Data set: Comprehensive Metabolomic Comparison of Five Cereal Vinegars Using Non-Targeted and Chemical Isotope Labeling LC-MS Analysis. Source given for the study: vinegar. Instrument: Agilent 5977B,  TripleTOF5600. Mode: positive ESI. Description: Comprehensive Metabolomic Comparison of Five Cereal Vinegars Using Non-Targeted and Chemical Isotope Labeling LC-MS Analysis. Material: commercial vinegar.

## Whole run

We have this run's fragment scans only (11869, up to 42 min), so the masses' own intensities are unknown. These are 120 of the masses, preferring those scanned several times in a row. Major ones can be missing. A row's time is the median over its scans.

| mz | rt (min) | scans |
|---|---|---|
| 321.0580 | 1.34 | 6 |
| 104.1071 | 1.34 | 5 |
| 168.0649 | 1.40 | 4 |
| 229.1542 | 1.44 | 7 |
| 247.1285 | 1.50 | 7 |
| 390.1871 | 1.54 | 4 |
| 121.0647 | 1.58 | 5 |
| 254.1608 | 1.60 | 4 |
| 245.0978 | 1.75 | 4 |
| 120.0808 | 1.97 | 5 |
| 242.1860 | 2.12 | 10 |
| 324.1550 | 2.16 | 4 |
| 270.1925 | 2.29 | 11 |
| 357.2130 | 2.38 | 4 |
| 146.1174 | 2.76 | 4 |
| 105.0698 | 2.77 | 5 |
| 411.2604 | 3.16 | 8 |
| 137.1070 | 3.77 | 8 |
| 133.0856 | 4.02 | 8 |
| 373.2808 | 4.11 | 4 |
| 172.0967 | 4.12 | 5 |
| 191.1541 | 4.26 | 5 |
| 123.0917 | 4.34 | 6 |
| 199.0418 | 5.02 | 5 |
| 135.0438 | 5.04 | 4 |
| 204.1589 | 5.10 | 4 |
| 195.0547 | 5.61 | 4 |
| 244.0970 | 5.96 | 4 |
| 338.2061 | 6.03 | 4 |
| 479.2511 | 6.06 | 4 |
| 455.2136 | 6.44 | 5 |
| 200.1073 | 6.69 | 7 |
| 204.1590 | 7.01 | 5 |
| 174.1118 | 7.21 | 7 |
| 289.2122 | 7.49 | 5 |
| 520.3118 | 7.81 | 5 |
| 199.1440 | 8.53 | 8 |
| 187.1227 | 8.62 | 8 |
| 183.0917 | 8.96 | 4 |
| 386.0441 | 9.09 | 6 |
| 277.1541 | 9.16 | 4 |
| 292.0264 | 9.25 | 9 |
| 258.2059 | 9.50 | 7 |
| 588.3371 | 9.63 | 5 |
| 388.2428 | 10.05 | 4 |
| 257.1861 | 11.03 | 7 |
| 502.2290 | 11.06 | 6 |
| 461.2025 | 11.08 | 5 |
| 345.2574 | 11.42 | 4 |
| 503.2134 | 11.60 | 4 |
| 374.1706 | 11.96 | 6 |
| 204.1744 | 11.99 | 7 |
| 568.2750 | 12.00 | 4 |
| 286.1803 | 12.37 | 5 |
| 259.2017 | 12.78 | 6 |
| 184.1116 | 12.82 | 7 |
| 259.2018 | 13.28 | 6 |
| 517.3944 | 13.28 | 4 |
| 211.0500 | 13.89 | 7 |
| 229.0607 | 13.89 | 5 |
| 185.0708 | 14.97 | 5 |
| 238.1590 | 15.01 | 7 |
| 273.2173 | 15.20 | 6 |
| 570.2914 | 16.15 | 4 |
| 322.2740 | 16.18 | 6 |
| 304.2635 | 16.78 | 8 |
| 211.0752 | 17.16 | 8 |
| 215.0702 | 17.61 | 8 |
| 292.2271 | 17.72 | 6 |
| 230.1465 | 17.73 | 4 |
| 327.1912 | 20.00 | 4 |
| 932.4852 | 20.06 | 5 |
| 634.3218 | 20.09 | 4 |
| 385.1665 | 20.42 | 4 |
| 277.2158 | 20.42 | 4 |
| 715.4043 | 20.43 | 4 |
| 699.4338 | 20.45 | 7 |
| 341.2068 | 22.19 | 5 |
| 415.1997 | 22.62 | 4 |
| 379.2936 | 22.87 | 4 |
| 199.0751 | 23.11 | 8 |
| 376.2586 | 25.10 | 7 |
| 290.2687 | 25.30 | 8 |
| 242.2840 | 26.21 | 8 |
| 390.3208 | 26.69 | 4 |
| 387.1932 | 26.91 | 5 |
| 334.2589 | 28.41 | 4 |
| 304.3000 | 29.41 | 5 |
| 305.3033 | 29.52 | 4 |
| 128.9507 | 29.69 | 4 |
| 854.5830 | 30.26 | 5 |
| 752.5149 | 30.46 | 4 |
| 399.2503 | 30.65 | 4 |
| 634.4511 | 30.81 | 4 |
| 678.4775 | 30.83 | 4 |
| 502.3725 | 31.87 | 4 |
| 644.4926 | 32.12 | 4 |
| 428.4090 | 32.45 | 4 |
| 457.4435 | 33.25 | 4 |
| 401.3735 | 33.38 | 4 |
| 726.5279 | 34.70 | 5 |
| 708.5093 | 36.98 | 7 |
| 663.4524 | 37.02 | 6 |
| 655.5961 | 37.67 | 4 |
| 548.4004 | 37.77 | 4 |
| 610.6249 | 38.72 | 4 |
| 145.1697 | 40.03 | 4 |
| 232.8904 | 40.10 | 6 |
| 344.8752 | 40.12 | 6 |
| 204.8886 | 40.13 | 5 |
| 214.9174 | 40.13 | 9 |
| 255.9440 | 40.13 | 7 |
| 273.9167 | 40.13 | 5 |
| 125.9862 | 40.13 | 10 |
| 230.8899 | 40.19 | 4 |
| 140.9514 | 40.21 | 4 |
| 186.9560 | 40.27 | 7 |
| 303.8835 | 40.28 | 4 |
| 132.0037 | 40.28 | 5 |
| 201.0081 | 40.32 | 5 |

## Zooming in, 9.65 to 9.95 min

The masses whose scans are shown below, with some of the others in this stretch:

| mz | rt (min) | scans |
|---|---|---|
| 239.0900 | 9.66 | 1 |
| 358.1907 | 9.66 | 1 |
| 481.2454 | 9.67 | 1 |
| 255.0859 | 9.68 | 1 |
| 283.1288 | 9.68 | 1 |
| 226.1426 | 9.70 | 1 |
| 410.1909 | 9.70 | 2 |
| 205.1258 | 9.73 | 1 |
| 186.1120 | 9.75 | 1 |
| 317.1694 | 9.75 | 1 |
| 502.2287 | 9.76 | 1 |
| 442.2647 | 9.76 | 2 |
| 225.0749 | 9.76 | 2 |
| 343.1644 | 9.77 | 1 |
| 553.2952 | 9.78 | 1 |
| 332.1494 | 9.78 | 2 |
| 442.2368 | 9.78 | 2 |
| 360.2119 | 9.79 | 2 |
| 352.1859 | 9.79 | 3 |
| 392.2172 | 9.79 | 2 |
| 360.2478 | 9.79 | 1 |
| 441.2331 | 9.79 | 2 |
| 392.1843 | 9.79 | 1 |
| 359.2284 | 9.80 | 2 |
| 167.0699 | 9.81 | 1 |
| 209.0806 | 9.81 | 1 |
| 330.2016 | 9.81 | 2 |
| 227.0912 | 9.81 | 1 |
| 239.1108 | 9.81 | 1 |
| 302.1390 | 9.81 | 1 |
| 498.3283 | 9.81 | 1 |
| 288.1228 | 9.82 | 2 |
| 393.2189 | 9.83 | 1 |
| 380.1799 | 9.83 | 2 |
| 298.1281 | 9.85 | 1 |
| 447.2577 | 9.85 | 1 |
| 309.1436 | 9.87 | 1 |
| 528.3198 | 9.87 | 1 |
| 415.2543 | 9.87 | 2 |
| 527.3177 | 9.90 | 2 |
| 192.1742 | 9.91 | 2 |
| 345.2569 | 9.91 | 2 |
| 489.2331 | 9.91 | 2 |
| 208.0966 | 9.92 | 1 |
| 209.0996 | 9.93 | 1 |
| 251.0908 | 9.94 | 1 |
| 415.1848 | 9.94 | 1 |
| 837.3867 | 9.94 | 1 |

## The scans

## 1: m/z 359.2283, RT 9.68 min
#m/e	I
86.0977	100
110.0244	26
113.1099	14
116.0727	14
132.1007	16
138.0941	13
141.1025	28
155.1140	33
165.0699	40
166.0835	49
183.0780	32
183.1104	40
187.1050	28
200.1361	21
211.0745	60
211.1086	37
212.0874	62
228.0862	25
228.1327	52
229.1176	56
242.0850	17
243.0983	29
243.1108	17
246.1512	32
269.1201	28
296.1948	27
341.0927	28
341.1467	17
Ion formula probably C16H31N4O5+.
Peak formulas, by exact mass:
  m/z 86.0977 C5H12N+
  m/z 110.0244 C5H4NO2+
  m/z 141.1025 C7H13N2O+
  m/z 165.0699 C13H9+
  m/z 211.1086 C10H15N2O3+
  m/z 228.0862 C10H14NO5+
  m/z 228.1327 C10H18N3O3+
  m/z 229.1176 C10H17N2O4+
  m/z 243.0983 C10H15N2O5+
  m/z 296.1948 C15H26N3O3+
Ranked candidates for C16H30N4O5 [M+H]+:
  Leu-Asn-Ile, CCC(C)C(NC(=O)C(CC(N)=O)NC(=O)C(N)CC(C)C)C(=O)O: 15%
  Ile-Asn-Leu, CCC(C)C(N)C(=O)NC(CC(N)=O)C(=O)NC(CC(C)C)C(=O)O: 13%
  Ile-Asn-Ile, CCC(C)C(N)C(=O)NC(CC(N)=O)C(=O)NC(C(=O)O)C(C)CC: 10%
  Leu-Asn-Leu, CC(C)CC(N)C(=O)NC(CC(N)=O)C(=O)NC(CC(C)C)C(=O)O: 6%
  other: 56%

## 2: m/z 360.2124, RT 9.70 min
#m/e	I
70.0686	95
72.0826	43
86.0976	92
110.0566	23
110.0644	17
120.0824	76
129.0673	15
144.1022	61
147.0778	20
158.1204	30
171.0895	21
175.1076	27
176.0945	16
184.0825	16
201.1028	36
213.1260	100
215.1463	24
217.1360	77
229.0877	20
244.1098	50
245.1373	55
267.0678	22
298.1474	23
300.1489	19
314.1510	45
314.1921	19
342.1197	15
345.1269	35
Small ions: 86.0976 C5H12N+. Often a marker: 86.0976 (leucine or isoleucine immonium); isomers are possible.

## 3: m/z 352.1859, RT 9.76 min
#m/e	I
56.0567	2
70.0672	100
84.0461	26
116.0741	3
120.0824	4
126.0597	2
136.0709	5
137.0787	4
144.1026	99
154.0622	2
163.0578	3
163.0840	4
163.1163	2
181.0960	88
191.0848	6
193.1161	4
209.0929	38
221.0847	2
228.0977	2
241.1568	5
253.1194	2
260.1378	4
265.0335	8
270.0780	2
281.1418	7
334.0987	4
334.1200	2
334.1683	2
C17H26N3O5+; most likely C17H25N3O5 as [M+H]+. No structure assigned.
Peak formulas, by exact mass:
  m/z 136.0709 C3H10N3O3+
  m/z 144.1026 C7H14NO2+
  m/z 181.0960 C9H13N2O2+
  m/z 191.0848 C15H11+
  m/z 209.0929 C10H13N2O3+
Ranked candidates for C17H25N3O5 [M+H]+:
  CCOC(=O)C1CCCN1C(=O)C1CCCN1C(=O)C1CCC(=O)N1 (in silico): 19%
  other: 81%

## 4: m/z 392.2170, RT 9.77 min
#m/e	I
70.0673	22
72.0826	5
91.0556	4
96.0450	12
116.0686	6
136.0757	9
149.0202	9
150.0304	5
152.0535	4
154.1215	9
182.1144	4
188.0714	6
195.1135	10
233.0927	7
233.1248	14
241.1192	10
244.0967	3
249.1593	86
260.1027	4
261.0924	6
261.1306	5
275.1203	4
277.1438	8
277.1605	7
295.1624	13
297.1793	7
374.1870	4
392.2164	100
C20H30N3O5+; most likely C20H29N3O5 as [M+H]+. No structure assigned.
Peak formulas, by exact mass:
  m/z 96.0450 C5H6NO+
  m/z 136.0757 C8H10NO+
  m/z 149.0202 C3H5N2O5+
  m/z 150.0304 C6H4N3O2+
  m/z 154.1215 C9H16NO+
  m/z 182.1144 C5H16N3O4+
  m/z 188.0714 C11H10NO2+
  m/z 195.1135 C10H15N2O2+
  m/z 233.0927 C12H13N2O3+
  m/z 241.1192 C11H17N2O4+
  m/z 249.1593 C14H21N2O2+
  m/z 260.1027 C13H14N3O3+
  m/z 275.1203 C18H15N2O+
  m/z 277.1438 C16H21O4+
  m/z 297.1793 C15H25N2O4+
  m/z 392.2164 precursor

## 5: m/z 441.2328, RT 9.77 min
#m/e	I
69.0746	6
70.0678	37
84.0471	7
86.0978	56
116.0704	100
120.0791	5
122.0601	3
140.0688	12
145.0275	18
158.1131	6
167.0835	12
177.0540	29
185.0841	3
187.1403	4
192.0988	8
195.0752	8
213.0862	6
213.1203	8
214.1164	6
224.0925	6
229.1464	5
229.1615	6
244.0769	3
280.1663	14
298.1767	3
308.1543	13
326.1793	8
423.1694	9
C20H33N4O7+; most likely C20H32N4O7 as [M+H]+. No structure assigned.
Peak formulas, by exact mass:
  m/z 86.0978 C5H12N+
  m/z 116.0704 C5H10NO2+
  m/z 177.0540 C10H9O3+
  m/z 192.0988 C6H14N3O4+
  m/z 195.0752 C9H11N2O3+
  m/z 213.0862 C9H13N2O4+
  m/z 213.1203 C5H17N4O5+
  m/z 224.0925 C11H14NO4+
  m/z 280.1663 C14H22N3O3+
Ranked candidates for C20H32N4O7 [M+H]+:
  CCC(C)C(NC(=O)C(NC(=O)C1CCC(=O)N1)C(C)O)C(=O)N1CCCC1C(=O)O (in silico): 5%
  CC(C)CC(NC(=O)C(NC(=O)C1CCC(=O)N1)C(C)O)C(=O)N1CCCC1C(=O)O (in silico): 5%
  other: 90%

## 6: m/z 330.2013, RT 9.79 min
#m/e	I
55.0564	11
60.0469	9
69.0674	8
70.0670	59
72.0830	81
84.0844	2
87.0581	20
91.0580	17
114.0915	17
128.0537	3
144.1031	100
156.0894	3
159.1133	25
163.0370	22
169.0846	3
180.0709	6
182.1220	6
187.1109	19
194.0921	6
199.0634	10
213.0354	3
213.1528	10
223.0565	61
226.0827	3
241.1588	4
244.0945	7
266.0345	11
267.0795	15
Ion formula probably C15H28N3O5+.

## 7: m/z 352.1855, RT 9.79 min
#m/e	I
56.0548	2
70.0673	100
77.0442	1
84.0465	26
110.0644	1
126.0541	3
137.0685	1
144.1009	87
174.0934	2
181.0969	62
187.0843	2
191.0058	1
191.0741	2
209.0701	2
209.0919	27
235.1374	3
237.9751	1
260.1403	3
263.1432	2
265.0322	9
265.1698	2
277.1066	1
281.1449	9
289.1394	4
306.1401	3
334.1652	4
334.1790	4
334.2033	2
C17H26N3O5+; most likely C17H25N3O5 as [M+H]+. No structure assigned.
Peak formulas, by exact mass:
  m/z 144.1009 C7H14NO2+
  m/z 181.0969 C9H13N2O2+
  m/z 209.0919 C10H13N2O3+
  m/z 334.1790 C17H24N3O4+
Ranked candidates for C17H25N3O5 [M+H]+:
  CCOC(=O)C1CCCN1C(=O)C1CCCN1C(=O)C1CCC(=O)N1 (in silico): 19%
  other: 81%

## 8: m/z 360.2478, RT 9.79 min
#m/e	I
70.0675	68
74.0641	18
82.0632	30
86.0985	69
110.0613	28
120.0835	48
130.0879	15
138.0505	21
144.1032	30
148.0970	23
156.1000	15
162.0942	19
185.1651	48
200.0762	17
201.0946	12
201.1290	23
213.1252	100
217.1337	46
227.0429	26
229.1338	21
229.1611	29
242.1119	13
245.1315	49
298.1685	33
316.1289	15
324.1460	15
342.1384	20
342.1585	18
Small ions: 148.0970 C6H14NO3+, 144.1032 C7H14NO2+, 110.0613 C6H8NO+.

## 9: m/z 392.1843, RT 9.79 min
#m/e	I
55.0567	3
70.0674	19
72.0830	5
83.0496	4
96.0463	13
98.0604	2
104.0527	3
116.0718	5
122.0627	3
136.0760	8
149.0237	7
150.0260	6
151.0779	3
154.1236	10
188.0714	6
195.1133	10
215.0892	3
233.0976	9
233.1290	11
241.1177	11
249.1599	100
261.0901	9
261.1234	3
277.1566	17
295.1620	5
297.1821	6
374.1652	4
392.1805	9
Ion formula probably C19H26N3O6+. This ion alone may not settle the call.
Peak formulas, by exact mass:
  m/z 83.0496 C5H7O+
  m/z 116.0718 C5H10NO2+
  m/z 136.0760 C8H10NO+
  m/z 149.0237 C8H5O3+
  m/z 154.1236 C9H16NO+
  m/z 188.0714 C11H10NO2+
  m/z 195.1133 C10H15N2O2+
  m/z 233.0976 C17H13O+
  m/z 233.1290 C13H17N2O2+
  m/z 241.1177 C11H17N2O4+
  m/z 249.1599 C14H21N2O2+
  m/z 261.0901 C18H13O2+
  m/z 277.1566 C15H21N2O3+
  m/z 392.1805 precursor

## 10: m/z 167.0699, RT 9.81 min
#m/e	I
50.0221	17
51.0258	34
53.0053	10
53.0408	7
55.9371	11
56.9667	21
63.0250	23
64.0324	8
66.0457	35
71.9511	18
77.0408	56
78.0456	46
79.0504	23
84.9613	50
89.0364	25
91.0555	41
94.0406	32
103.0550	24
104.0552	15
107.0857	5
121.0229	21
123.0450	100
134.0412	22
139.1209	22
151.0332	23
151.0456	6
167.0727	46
C9H11O3+; most likely C9H10O3 as [M+H]+. No structure assigned. Some main peaks are unassigned, so the spectrum may be mixed.

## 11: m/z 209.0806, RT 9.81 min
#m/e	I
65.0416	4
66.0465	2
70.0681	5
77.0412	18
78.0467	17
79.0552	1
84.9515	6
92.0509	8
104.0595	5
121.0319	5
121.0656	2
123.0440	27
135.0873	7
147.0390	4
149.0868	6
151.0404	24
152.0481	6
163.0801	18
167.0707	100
The ion is C11H13O4+. This ion alone may not settle the call.
Peak formulas, by exact mass:
  m/z 123.0440 C7H7O2+
  m/z 167.0707 C9H11O3+

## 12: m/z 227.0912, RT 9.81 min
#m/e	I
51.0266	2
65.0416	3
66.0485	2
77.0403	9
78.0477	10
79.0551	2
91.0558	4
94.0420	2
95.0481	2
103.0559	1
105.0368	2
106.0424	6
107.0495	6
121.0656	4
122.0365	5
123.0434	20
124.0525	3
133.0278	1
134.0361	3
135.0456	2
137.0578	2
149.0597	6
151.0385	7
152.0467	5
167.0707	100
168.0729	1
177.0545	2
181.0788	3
C11H15O5+; most likely C11H14O5 as [M+H]+. No structure assigned.
Peak formulas, by exact mass:
  m/z 107.0495 C7H7O+
  m/z 123.0434 C7H7O2+
  m/z 149.0597 C9H9O2+
  m/z 151.0385 C8H7O3+
  m/z 167.0707 C9H11O3+

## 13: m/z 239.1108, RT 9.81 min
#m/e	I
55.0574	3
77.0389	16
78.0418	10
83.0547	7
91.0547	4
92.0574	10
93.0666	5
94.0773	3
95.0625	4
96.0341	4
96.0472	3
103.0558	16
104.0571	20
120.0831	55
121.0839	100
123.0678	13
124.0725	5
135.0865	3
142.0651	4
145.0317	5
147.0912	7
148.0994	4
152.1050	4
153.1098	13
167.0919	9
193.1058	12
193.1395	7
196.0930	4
The ion is C12H16NO4+. The selected precursor is its M+1 isotope peak.

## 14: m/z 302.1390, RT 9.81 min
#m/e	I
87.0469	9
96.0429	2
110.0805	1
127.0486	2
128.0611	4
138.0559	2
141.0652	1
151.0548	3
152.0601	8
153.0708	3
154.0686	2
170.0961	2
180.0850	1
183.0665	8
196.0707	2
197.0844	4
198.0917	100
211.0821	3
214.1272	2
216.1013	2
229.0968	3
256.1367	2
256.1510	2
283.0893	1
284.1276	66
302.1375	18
Ion formula probably C17H20NO4+.
Peak formulas, by exact mass:
  m/z 183.0665 C9H11O4+
  m/z 198.0917 C13H12NO+
  m/z 284.1276 C17H18NO3+
  m/z 302.1375 precursor

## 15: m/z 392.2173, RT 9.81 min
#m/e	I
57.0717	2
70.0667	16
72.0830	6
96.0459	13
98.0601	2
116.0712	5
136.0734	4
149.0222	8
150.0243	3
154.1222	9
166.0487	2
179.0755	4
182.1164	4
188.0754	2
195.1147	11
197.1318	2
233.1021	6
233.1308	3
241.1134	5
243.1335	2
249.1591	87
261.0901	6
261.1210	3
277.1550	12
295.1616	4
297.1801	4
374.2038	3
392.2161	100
C20H30N3O5+; most likely C20H29N3O5 as [M+H]+. No structure assigned. Class: Carboxylic acids and derivatives.
Peak formulas, by exact mass:
  m/z 116.0712 C5H10NO2+
  m/z 154.1222 C9H16NO+
  m/z 182.1164 C10H16NO2+
  m/z 249.1591 C14H21N2O2+
  m/z 277.1550 C15H21N2O3+
  m/z 297.1801 C15H25N2O4+
  m/z 392.2161 precursor

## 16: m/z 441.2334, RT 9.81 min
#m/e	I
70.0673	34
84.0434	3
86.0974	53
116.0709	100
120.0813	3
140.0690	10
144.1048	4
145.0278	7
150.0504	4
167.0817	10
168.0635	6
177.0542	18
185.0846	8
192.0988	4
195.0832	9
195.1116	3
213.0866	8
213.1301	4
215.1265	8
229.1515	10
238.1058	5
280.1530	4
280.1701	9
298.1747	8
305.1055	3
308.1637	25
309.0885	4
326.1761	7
C20H33N4O7+; most likely C20H32N4O7 as [M+H]+. No structure assigned.
Peak formulas, by exact mass:
  m/z 86.0974 C5H12N+
  m/z 116.0709 C5H10NO2+
  m/z 145.0278 C9H5O2+
  m/z 167.0817 C8H11N2O2+
  m/z 177.0542 C10H9O3+
  m/z 192.0988 C6H14N3O4+
  m/z 213.0866 C9H13N2O4+
  m/z 280.1701 C19H22NO+
  m/z 298.1747 C14H24N3O4+
Ranked candidates for C20H32N4O7 [M+H]+:
  CCC(C)C(NC(=O)C(NC(=O)C1CCC(=O)N1)C(C)O)C(=O)N1CCCC1C(=O)O (in silico): 5%
  CC(C)CC(NC(=O)C(NC(=O)C1CCC(=O)N1)C(C)O)C(=O)N1CCCC1C(=O)O (in silico): 5%
  other: 90%

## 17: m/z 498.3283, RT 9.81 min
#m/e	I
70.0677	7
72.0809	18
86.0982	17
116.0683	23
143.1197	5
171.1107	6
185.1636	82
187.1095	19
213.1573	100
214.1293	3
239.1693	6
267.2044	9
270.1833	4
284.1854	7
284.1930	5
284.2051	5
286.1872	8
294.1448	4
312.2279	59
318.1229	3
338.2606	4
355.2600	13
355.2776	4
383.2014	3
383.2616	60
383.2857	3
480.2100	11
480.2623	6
C24H44N5O6+; most likely C24H43N5O6 as [M+H]+. No structure assigned. Class: Polypeptides.
Peak formulas, by exact mass:
  m/z 72.0809 C4H10N+
  m/z 267.2044 C10H27N4O4+
  m/z 284.1854 C15H26NO4+
  m/z 284.1930 C9H26N5O5+
  m/z 286.1872 C12H24N5O3+
  m/z 312.2279 C16H30N3O3+
  m/z 355.2600 C19H35N2O4+

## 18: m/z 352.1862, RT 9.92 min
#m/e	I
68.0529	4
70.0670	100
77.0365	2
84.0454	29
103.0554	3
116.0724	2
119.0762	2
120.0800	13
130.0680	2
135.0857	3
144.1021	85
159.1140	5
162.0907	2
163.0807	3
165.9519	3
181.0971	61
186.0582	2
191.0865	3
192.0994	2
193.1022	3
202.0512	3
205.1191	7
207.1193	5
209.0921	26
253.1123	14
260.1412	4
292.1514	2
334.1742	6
C17H26N3O5+; most likely C17H25N3O5 as [M+H]+. No structure assigned.
Peak formulas, by exact mass:
  m/z 84.0454 C4H6NO+
  m/z 120.0800 C8H10N+
  m/z 144.1021 C7H14NO2+
  m/z 159.1140 C7H15N2O2+
  m/z 181.0971 C9H13N2O2+
  m/z 205.1191 C8H17N2O4+
  m/z 209.0921 C10H13N2O3+
  m/z 334.1742 C17H24N3O4+
Ranked candidates for C17H25N3O5 [M+H]+:
  CCOC(=O)C1CCCN1C(=O)C1CCCN1C(=O)C1CCC(=O)N1 (in silico): 19%
  other: 81%

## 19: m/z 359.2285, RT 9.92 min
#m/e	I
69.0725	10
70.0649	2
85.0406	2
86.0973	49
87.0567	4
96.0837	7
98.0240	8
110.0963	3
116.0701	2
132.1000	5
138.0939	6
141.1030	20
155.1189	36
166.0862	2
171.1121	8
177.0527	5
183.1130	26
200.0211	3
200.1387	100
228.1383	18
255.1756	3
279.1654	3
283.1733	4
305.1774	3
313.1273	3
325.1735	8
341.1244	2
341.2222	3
[M+H]+ of C16H30N4O5; a weak lead is Asn-Leu-Ile, CCC(C)C(NC(=O)C(CC(C)C)NC(=O)C(N)CC(N)=O)C(=O)O or something close to it. Class: Polypeptides.
Peak formulas, by exact mass:
  m/z 86.0973 C5H12N+
  m/z 98.0240 C4H4NO2+
  m/z 141.1030 C7H13N2O+
  m/z 155.1189 C8H15N2O+
  m/z 171.1121 C8H15N2O2+
  m/z 183.1130 C9H15N2O2+
  m/z 200.1387 C9H18N3O2+
  m/z 228.1383 C15H18NO+

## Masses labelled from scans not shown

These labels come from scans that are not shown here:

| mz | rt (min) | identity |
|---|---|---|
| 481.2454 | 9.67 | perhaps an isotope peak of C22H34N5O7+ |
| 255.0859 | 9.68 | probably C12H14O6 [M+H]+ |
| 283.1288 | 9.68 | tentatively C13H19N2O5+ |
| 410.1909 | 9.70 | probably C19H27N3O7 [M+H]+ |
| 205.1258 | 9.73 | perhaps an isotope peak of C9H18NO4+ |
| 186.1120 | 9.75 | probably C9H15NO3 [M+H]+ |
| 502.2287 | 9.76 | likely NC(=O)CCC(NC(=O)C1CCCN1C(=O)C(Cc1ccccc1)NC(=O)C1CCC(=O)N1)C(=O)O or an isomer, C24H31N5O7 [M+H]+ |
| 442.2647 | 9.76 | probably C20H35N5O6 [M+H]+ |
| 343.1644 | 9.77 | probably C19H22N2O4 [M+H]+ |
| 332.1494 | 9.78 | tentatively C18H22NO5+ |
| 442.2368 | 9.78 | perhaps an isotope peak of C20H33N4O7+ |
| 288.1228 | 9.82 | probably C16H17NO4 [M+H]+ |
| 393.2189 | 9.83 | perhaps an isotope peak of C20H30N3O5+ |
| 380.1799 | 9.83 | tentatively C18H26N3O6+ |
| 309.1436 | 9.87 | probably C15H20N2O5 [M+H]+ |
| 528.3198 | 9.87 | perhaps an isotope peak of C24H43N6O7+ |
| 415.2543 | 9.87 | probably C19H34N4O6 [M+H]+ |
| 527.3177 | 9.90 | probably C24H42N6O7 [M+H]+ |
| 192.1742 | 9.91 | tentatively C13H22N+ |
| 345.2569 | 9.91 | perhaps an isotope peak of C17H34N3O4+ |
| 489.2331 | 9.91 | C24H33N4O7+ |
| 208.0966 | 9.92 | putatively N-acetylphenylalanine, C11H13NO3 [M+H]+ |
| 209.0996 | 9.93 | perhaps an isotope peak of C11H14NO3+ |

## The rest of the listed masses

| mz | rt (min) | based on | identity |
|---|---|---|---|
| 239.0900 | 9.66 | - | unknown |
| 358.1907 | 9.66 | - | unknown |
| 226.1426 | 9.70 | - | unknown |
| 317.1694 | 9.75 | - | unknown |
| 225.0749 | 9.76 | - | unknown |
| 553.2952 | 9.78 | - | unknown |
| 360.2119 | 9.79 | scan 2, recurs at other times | unknown (perhaps background, or a peak's tail) |
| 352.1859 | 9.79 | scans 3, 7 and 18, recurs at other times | probably C17H25N3O5 [M+H]+ (perhaps background, or a peak's tail) |
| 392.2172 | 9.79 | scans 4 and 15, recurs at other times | probably C20H29N3O5 [M+H]+ (perhaps background, or a peak's tail) |
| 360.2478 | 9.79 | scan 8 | unknown |
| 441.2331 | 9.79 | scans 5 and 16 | probably C20H32N4O7 [M+H]+ |
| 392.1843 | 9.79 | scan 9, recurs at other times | tentatively C19H26N3O6+ (perhaps background, or a peak's tail) |
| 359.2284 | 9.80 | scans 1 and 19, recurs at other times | tentatively Asn-Leu-Ile or an isomer, C16H30N4O5 [M+H]+ (perhaps background, or a peak's tail) |
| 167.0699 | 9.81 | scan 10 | probably C9H10O3 [M+H]+ (the spectrum may be mixed) |
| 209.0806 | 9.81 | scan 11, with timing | probably [M+H-H2O]+ of the molecule that gives 227.0912 (C11H14O5) |
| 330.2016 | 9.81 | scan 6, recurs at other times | tentatively C15H28N3O5+ (perhaps background, or a peak's tail) |
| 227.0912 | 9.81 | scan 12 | probably C11H14O5 [M+H]+ |
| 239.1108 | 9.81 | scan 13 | perhaps an isotope peak of C12H16NO4+ |
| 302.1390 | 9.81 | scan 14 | tentatively C17H20NO4+ |
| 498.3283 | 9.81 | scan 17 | probably C24H43N5O6 [M+H]+ |
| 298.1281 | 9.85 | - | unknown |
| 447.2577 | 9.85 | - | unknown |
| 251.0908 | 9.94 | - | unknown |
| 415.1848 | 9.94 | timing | probably [2M+H]+ of the molecule that gives 208.0966 (putatively N-acetylphenylalanine) |
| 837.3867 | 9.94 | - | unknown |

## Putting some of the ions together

- At 9.81 min, 2 masses probably come from one molecule, C11H14O5: 227.0912 [M+H]+ and 209.0806 [M+H-H2O]+.
- At 9.92 min, 2 masses probably come from one molecule, putatively N-acetylphenylalanine (C11H13NO3): 208.0966 [M+H]+ and 415.1848 [2M+H]+.